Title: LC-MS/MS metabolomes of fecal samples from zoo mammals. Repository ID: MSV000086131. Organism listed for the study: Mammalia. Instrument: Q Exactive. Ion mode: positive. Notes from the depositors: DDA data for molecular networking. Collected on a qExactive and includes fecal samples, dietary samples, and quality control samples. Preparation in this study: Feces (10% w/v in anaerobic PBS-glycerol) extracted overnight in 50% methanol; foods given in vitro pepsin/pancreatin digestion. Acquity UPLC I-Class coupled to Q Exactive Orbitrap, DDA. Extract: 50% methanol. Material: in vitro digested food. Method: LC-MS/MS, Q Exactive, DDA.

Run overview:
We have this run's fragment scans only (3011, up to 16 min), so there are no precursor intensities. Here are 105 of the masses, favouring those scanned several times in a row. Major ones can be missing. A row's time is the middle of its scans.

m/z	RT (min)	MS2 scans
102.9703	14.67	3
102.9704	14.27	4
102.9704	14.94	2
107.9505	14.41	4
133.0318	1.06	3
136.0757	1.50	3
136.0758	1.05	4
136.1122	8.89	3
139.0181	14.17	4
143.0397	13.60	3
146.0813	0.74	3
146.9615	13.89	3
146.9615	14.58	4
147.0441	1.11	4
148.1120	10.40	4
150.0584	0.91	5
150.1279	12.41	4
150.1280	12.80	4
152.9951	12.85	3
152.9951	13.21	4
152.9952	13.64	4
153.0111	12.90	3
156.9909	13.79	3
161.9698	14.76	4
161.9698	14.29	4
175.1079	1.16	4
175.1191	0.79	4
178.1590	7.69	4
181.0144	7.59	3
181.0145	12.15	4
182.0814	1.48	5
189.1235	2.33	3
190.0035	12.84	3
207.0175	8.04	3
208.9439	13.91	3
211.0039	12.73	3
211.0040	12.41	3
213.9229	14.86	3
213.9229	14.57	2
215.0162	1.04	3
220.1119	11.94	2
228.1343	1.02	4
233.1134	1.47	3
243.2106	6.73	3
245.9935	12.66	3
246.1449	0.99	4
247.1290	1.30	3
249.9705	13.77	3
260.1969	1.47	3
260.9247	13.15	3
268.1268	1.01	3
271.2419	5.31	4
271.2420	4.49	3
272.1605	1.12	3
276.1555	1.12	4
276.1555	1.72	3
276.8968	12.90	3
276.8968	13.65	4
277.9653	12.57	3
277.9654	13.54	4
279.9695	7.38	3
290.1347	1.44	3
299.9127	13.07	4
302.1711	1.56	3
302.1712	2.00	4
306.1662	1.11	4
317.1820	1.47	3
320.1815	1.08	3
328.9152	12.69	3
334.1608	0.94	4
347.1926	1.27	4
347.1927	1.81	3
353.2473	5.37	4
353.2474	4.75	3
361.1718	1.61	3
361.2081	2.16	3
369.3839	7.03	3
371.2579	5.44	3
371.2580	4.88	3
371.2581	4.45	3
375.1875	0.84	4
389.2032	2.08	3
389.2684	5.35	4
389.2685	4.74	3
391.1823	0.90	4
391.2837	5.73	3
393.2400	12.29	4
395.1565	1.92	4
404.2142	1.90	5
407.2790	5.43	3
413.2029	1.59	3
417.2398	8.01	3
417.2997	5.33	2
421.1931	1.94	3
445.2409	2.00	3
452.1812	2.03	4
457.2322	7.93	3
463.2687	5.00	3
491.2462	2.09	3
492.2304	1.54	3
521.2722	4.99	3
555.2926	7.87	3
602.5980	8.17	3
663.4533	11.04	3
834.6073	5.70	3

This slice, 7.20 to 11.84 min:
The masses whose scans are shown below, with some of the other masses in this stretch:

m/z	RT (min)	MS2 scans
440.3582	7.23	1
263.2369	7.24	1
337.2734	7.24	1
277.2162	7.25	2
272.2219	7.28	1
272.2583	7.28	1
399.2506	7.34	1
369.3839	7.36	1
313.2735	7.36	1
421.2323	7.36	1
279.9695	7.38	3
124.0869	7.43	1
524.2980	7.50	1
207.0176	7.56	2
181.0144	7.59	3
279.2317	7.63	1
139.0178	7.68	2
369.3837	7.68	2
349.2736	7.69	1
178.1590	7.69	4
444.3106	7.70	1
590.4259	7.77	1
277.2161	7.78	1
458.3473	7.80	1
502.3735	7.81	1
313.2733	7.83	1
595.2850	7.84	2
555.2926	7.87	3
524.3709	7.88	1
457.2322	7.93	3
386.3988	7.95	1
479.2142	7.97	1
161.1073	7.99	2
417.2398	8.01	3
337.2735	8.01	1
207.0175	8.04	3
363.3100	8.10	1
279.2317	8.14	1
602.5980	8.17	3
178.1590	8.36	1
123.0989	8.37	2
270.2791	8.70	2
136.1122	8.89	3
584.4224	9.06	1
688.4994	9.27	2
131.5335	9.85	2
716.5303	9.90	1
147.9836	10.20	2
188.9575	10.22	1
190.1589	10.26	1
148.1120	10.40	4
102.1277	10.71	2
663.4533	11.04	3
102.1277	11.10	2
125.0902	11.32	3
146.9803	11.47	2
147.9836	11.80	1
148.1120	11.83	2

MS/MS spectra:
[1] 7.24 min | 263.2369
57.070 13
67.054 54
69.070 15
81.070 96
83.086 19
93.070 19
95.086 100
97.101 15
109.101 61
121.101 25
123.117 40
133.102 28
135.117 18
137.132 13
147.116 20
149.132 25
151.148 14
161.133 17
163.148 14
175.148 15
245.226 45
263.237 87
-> Ion formula C18H31O+; adduct and structure open. Estimated probability 1.00.
Peak assignments:
- m/z 57.070 C4H9+
- m/z 67.054 C5H7+ (C13H24O lost)
- m/z 69.070 C5H9+ (C13H22O lost)
- m/z 81.070 C6H9+ (C12H22O lost)
- m/z 83.086 C6H11+ (C12H20O lost)
- m/z 93.070 C7H9+ (C11H22O lost)
- m/z 95.086 C7H11+ (C11H20O lost)
- m/z 97.101 C7H13+ (C11H18O lost)
- m/z 109.101 C8H13+ (C10H18O lost)
- m/z 121.101 C9H13+ (C9H18O lost)
- m/z 123.117 C9H15+ (C9H16O lost)
- m/z 133.102 C10H13+ (C8H18O lost)
- m/z 135.117 C10H15+ (C8H16O lost)
- m/z 137.132 C10H17+ (C8H14O lost)
- m/z 147.116 C11H15+ (C7H16O lost)
- m/z 149.132 C11H17+ (C7H14O lost)
- m/z 151.148 C11H19+ (C7H12O lost)
- m/z 161.133 C12H17+ (C6H14O lost)
- m/z 163.148 C12H19+ (C6H12O lost)
- m/z 175.148 C13H19+ (C5H12O lost)
- m/z 245.226 C18H29+ (H2O lost)
- m/z 263.237 C18H31O+ precursor

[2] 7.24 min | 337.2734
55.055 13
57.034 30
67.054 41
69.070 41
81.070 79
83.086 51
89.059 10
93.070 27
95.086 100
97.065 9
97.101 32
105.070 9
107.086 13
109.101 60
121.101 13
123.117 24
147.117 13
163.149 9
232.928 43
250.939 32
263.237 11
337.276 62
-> Probably MG 18:2, C21H38O4, as [M+H-H2O]+. Estimated probability 0.88.
Peak assignments:
- m/z 55.055 C4H7+
- m/z 57.034 C3H5O+
- m/z 67.054 C5H7+
- m/z 69.070 C5H9+
- m/z 81.070 C6H9+
- m/z 83.086 C6H11+
- m/z 93.070 C7H9+
- m/z 95.086 C7H11+
- m/z 97.065 C6H9O+
- m/z 97.101 C7H13+
- m/z 105.070 C8H9+
- m/z 107.086 C8H11+
- m/z 109.101 C8H13+
- m/z 121.101 C9H13+
- m/z 123.117 C9H15+
- m/z 147.117 C11H15+ (C10H22O3 lost)
- m/z 263.237 C18H31O+ (C3H6O2 lost)
- m/z 337.276 C21H37O3+ precursor

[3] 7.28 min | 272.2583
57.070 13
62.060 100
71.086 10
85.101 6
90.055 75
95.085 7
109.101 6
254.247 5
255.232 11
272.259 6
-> Lipid: NAE 14:0 (C16H33NO2, [M+H]+).
Peak assignments:
- m/z 57.070 C4H9+
- m/z 62.060 C2H8NO+
- m/z 71.086 C5H11+
- m/z 85.101 C6H13+ (C10H21NO2 lost)
- m/z 90.055 C3H8NO2+ (C13H26 lost)
- m/z 95.085 C7H11+
- m/z 109.101 C8H13+
- m/z 254.247 C16H32NO+ (H2O lost)
- m/z 255.232 C16H31O2+ (NH3 lost)
- m/z 272.259 C16H34NO2+ precursor

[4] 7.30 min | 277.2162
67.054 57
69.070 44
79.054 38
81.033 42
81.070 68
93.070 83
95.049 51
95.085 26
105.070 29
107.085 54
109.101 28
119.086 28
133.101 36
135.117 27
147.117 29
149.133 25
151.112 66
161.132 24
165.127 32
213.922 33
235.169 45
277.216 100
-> A weak lead: FA 18:3;O, C18H30O3, [M+H-H2O]+. Estimated probability 0.55.
Peak assignments:
- m/z 67.054 C5H7+
- m/z 69.070 C5H9+
- m/z 79.054 C6H7+ (C12H22O2 lost)
- m/z 81.033 C5H5O+ (C13H24O lost)
- m/z 81.070 C6H9+ (C12H20O2 lost)
- m/z 93.070 C7H9+ (C11H20O2 lost)
- m/z 95.049 C6H7O+ (C12H22O lost)
- m/z 95.085 C7H11+ (C11H18O2 lost)
- m/z 105.070 C8H9+ (C10H20O2 lost)
- m/z 107.085 C8H11+ (C10H18O2 lost)
- m/z 109.101 C8H13+ (C10H16O2 lost)
- m/z 119.086 C9H11+ (C9H18O2 lost)
- m/z 133.101 C10H13+ (C8H16O2 lost)
- m/z 135.117 C10H15+ (C8H14O2 lost)
- m/z 147.117 C11H15+ (C7H14O2 lost)
- m/z 149.133 C11H17+ (C7H12O2 lost)
- m/z 151.112 C10H15O+ (C8H14O lost)
- m/z 161.132 C12H17+ (C6H12O2 lost)
- m/z 165.127 C11H17O+ (C7H12O lost)
- m/z 235.169 C15H23O2+ (C3H6 lost)
- m/z 277.216 C18H29O2+ precursor

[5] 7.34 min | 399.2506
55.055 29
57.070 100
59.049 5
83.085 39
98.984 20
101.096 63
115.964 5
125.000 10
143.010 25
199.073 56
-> Tri(butoxyethyl)phosphate, C18H39O7P, [M+H]+, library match (level 2). SMILES CCCCOCCOP(=O)(OCCOCCCC)OCCOCCCC.
Peak assignments:
- m/z 55.055 C4H7+
- m/z 57.070 C4H9+
- m/z 59.049 C3H7O+
- m/z 83.085 C6H11+
- m/z 98.984 H4O4P+
- m/z 101.096 C6H13O+
- m/z 125.000 C2H6O4P+
- m/z 143.010 C2H8O5P+
- m/z 199.073 C6H16O5P+

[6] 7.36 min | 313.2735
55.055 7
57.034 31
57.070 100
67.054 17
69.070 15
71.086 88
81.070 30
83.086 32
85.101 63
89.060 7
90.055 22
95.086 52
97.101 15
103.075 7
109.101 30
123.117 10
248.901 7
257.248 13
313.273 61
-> Ion formula C19H37O3+; adduct and structure open. Estimated probability 1.00.
Peak assignments:
- m/z 55.055 C4H7+
- m/z 57.034 C3H5O+
- m/z 57.070 C4H9+
- m/z 67.054 C5H7+
- m/z 69.070 C5H9+
- m/z 71.086 C5H11+
- m/z 81.070 C6H9+
- m/z 83.086 C6H11+
- m/z 85.101 C6H13+
- m/z 95.086 C7H11+
- m/z 97.101 C7H13+
- m/z 103.075 C5H11O2+
- m/z 109.101 C8H13+
- m/z 123.117 C9H15+ (C10H22O3 lost)
- m/z 257.248 C16H33O2+ (C3H4O lost)
- m/z 313.273 C19H37O3+ precursor

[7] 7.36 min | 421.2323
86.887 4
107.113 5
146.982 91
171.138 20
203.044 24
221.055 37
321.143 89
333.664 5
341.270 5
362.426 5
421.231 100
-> Elutes with scan 5, and the two masses fit one molecule, C18H39O7P, as [M+H]+ there and [M+Na]+ here. So this ion is probably C18H39NaO7P+.
Ranked candidates for C18H39O7P [M+Na]+:
- 0.17 Tri(butoxyethyl)phosphate, CCCCOCCOP(=O)(OCCOCCCC)OCCOCCCC
- 0.83 none of these
Peak assignments:
- m/z 146.982 C2H5NaO4P+
- m/z 171.138 C10H19O2+
- m/z 203.044 C6H13NaO4P+
- m/z 221.055 C6H15NaO5P+
- m/z 321.143 C12H27NaO6P+ (C6H12O lost)
- m/z 421.231 C18H39NaO7P+ precursor

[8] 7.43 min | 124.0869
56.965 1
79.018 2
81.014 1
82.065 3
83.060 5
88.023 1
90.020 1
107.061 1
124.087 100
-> Ion formula C6H10N3+; adduct and structure open. Estimated probability 1.00.
Peak assignments:
- m/z 82.065 C5H8N+ (CH2N2 lost)
- m/z 83.060 C4H7N2+ (C2H3N lost)
- m/z 107.061 C6H7N2+ (NH3 lost)
- m/z 124.087 C6H10N3+ precursor

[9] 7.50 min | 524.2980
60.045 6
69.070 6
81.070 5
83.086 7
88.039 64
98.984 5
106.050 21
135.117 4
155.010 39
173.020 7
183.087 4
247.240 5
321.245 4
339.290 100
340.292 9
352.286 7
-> Tentative: LPS 18:1 (C24H46NO9P, [M+H]+). Double-bond position and branching are not determined.
Peak assignments:
- m/z 81.070 C6H9+
- m/z 88.039 C3H6NO2+
- m/z 98.984 H4O4P+
- m/z 106.050 C3H8NO3+
- m/z 155.010 C3H8O5P+
- m/z 173.020 C3H10O6P+
- m/z 339.290 C21H39O3+ (C3H8NO6P lost)

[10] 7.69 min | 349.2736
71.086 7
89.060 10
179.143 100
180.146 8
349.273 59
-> Ion formula C22H37O3+; adduct and structure open. Estimated probability 1.00.
Peak assignments:
- m/z 71.086 C5H11+
- m/z 179.143 C12H19O+ (C10H18O2 lost)
- m/z 349.273 C22H37O3+ precursor

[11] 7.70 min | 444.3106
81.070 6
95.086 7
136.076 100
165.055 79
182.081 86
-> Lipid FA 18:2 amide of tyrosine (C27H41NO4, [M+H]+), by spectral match.
Peak assignments:
- m/z 81.070 C6H9+
- m/z 95.086 C7H11+
- m/z 136.076 C8H10NO+
- m/z 165.055 C9H9O3+
- m/z 182.081 C9H12NO3+

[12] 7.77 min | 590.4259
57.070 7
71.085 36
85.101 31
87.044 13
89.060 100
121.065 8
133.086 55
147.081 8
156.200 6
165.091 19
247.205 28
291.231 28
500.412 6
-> Ion C31H60NO9+, likely [M+NH4]+ of C31H56O9; structure open. Estimated probability 0.97.
Ranked candidates for C31H56O9 [M+NH4]+:
- 0.42 CCCCCCCCCc1ccc(OCCOCCOCCOCCOCCOCCOCCOCCO)cc1
- 0.07 CCCCCCC(C)(C)c1ccc(OCCOCCOCCOCCOCCOCCOCCOCCO)cc1
- 0.03 CCC(C)CCC(CC)c1ccc(OCCOCCOCCOCCOCCOCCOCCOCCO)cc1
- 0.48 none of these
Peak assignments:
- m/z 57.070 C4H9+
- m/z 71.085 C5H11+
- m/z 85.101 C6H13+
- m/z 87.044 C4H7O2+
- m/z 121.065 C8H9O+
- m/z 147.081 C10H11O+
- m/z 165.091 C10H13O2+
- m/z 291.231 C19H31O2+

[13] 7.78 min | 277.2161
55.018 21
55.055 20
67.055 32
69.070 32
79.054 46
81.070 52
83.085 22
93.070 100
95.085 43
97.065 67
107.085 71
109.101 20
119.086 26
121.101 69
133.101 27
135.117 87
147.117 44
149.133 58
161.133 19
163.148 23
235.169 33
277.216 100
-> Ion formula C18H29O2+; adduct and structure open. Estimated probability 1.00.
Peak assignments:
- m/z 55.018 C3H3O+
- m/z 55.055 C4H7+
- m/z 67.055 C5H7+
- m/z 69.070 C5H9+
- m/z 79.054 C6H7+ (C12H22O2 lost)
- m/z 81.070 C6H9+ (C12H20O2 lost)
- m/z 83.085 C6H11+ (C12H18O2 lost)
- m/z 93.070 C7H9+ (C11H20O2 lost)
- m/z 95.085 C7H11+ (C11H18O2 lost)
- m/z 97.065 C6H9O+ (C12H20O lost)
- m/z 107.085 C8H11+ (C10H18O2 lost)
- m/z 109.101 C8H13+ (C10H16O2 lost)
- m/z 119.086 C9H11+ (C9H18O2 lost)
- m/z 121.101 C9H13+ (C9H16O2 lost)
- m/z 133.101 C10H13+ (C8H16O2 lost)
- m/z 135.117 C10H15+ (C8H14O2 lost)
- m/z 147.117 C11H15+ (C7H14O2 lost)
- m/z 149.133 C11H17+ (C7H12O2 lost)
- m/z 161.133 C12H17+ (C6H12O2 lost)
- m/z 163.148 C12H19+ (C6H10O2 lost)
- m/z 235.169 C15H23O2+ (C3H6 lost)
- m/z 277.216 C18H29O2+ precursor

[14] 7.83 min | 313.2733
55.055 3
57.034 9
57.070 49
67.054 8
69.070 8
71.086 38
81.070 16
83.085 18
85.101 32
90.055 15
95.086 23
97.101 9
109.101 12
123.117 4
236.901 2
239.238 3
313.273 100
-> Ion formula C19H37O3+; adduct and structure open. Estimated probability 1.00.
Peak assignments:
- m/z 55.055 C4H7+
- m/z 57.034 C3H5O+
- m/z 57.070 C4H9+
- m/z 67.054 C5H7+
- m/z 69.070 C5H9+
- m/z 71.086 C5H11+
- m/z 81.070 C6H9+
- m/z 83.085 C6H11+
- m/z 85.101 C6H13+
- m/z 95.086 C7H11+
- m/z 97.101 C7H13+
- m/z 109.101 C8H13+
- m/z 123.117 C9H15+ (C10H22O3 lost)
- m/z 313.273 C19H37O3+ precursor

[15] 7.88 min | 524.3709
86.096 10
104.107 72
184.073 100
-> Fragments are those of a lysophosphatidylcholine. Mass fits LPC 18:0, C26H54NO7P, as [M+H]+.
Peak assignments:
- m/z 86.096 C5H12N+
- m/z 104.107 C5H14NO+
- m/z 184.073 C5H15NO4P+

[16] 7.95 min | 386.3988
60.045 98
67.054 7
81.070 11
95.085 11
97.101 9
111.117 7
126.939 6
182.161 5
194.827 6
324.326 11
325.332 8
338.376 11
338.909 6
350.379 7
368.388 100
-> Ion C24H52NO2+, likely [M+H]+ of C24H51NO2; structure open. Estimated probability 0.98.
Peak assignments:
- m/z 60.045 C2H6NO+
- m/z 67.054 C5H7+
- m/z 81.070 C6H9+
- m/z 95.085 C7H11+
- m/z 97.101 C7H13+
- m/z 111.117 C8H15+
- m/z 324.326 C21H42NO+
- m/z 350.379 C24H48N+ (2 H2O lost)
- m/z 368.388 C24H50NO+ (H2O lost)

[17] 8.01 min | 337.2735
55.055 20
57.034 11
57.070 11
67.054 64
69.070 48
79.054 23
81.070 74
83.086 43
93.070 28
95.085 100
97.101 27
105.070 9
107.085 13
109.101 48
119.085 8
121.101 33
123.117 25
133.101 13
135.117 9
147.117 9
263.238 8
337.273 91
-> Ion formula C21H37O3+; adduct and structure open. Estimated probability 1.00.
Peak assignments:
- m/z 55.055 C4H7+
- m/z 57.034 C3H5O+
- m/z 57.070 C4H9+
- m/z 67.054 C5H7+
- m/z 69.070 C5H9+
- m/z 79.054 C6H7+
- m/z 81.070 C6H9+
- m/z 83.086 C6H11+
- m/z 93.070 C7H9+
- m/z 95.085 C7H11+
- m/z 97.101 C7H13+
- m/z 105.070 C8H9+
- m/z 107.085 C8H11+
- m/z 109.101 C8H13+
- m/z 119.085 C9H11+
- m/z 121.101 C9H13+
- m/z 123.117 C9H15+
- m/z 133.101 C10H13+
- m/z 135.117 C10H15+
- m/z 147.117 C11H15+ (C10H22O3 lost)
- m/z 263.238 C18H31O+ (C3H6O2 lost)
- m/z 337.273 C21H37O3+ precursor

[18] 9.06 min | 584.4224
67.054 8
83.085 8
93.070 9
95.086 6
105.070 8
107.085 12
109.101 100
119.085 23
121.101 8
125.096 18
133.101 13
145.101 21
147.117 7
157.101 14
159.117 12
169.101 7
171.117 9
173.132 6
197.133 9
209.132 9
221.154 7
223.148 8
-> Small ions: 173.132 C13H17+, 171.117 C13H15+, 169.101 C13H13+, 159.117 C12H15+, 157.101 C12H13+, 147.117 C11H15+, 145.101 C11H13+, 133.101 C10H13+, 125.096 C8H13O+, 121.101 C9H13+, 119.085 C9H11+, 109.101 C8H13+, 107.085 C8H11+, 105.070 C8H9+, 95.086 C7H11+, 93.070 C7H9+, 83.085 C6H11+, 67.054 C5H7+. Candidate ion formulas, none certain: C36H59NO3P+, score 0.15. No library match.

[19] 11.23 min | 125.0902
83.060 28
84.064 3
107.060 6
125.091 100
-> Ion formula C6H10N3+; adduct and structure open. What was isolated is the M+1 isotope of that ion. Estimated probability 0.91.

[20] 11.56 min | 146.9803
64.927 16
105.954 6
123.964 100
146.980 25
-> Reads as inorganic or metal-containing ion. Estimated probability 0.80.

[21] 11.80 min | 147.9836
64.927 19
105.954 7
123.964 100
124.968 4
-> Reads as inorganic or metal-containing ion. Estimated probability 0.80.

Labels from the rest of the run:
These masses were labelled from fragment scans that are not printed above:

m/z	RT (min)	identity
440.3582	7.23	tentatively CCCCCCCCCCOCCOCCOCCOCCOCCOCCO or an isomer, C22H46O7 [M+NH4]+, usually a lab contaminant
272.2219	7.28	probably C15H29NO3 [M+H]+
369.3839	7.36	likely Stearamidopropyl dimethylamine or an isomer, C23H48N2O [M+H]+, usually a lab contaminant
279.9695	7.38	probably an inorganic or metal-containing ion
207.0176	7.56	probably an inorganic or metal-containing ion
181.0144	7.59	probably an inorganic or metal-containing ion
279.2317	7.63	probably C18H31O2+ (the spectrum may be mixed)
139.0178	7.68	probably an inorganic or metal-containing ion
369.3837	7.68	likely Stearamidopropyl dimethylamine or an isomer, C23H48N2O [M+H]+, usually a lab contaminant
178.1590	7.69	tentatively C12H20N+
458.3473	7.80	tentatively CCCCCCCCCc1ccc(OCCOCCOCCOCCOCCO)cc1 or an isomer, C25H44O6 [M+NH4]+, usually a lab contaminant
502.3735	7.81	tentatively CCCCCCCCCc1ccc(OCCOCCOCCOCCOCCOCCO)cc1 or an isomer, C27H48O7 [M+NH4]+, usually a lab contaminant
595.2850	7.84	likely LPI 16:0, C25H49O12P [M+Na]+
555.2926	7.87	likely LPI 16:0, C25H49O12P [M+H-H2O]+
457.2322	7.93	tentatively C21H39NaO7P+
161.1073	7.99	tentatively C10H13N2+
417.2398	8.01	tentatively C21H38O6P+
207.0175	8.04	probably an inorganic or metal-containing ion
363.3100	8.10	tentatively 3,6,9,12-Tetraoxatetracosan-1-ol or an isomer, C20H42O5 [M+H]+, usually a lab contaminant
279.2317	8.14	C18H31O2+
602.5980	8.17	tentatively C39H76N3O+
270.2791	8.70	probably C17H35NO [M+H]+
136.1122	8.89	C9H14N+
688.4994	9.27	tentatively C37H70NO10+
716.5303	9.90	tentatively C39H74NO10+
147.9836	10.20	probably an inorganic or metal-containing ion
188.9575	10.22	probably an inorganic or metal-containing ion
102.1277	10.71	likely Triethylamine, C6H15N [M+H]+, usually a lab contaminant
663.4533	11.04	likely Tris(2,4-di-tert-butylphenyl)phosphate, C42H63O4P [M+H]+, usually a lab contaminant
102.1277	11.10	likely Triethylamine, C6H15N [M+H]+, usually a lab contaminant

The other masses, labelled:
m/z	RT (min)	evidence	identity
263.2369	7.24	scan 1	C18H31O+
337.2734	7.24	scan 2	likely MG 18:2, C21H38O4 [M+H-H2O]+
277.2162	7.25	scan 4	tentatively FA 18:3;O, C18H30O3 [M+H-H2O]+
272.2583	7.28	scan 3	NAE 14:0, C16H33NO2 [M+H]+
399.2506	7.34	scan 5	putatively Tri(butoxyethyl)phosphate, C18H39O7P [M+H]+, usually a lab contaminant
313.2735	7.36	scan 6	C19H37O3+
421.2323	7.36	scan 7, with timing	probably [M+Na]+ of the molecule that gives 399.2506 (putatively Tri(butoxyethyl)phosphate), usually a lab contaminant
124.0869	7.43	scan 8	C6H10N3+
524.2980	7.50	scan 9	tentatively LPS 18:1 or an isomer, C24H46NO9P [M+H]+
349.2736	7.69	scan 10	C22H37O3+
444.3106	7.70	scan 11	putatively FA 18:2 amide of tyrosine, C27H41NO4 [M+H]+
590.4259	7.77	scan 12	probably C31H56O9 [M+NH4]+
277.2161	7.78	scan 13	C18H29O2+
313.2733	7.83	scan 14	C19H37O3+
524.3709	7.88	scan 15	LPC 18:0, C26H54NO7P [M+H]+
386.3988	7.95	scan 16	probably C24H51NO2 [M+H]+
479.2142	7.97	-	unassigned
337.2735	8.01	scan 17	C21H37O3+
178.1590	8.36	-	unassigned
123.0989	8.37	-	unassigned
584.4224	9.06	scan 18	unassigned
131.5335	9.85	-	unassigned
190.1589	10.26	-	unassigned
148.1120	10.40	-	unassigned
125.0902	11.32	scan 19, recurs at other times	perhaps an isotope peak of C6H10N3+ (perhaps background, or a peak's tail)
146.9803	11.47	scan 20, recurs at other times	probably an inorganic or metal-containing ion (perhaps background, or a peak's tail)
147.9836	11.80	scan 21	probably an inorganic or metal-containing ion
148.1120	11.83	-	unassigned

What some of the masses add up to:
- At 7.34 min, 2 masses probably come from one molecule, putatively Tri(butoxyethyl)phosphate (C18H39O7P), usually a lab contaminant: 399.2506 [M+H]+ and 421.2323 [M+Na]+.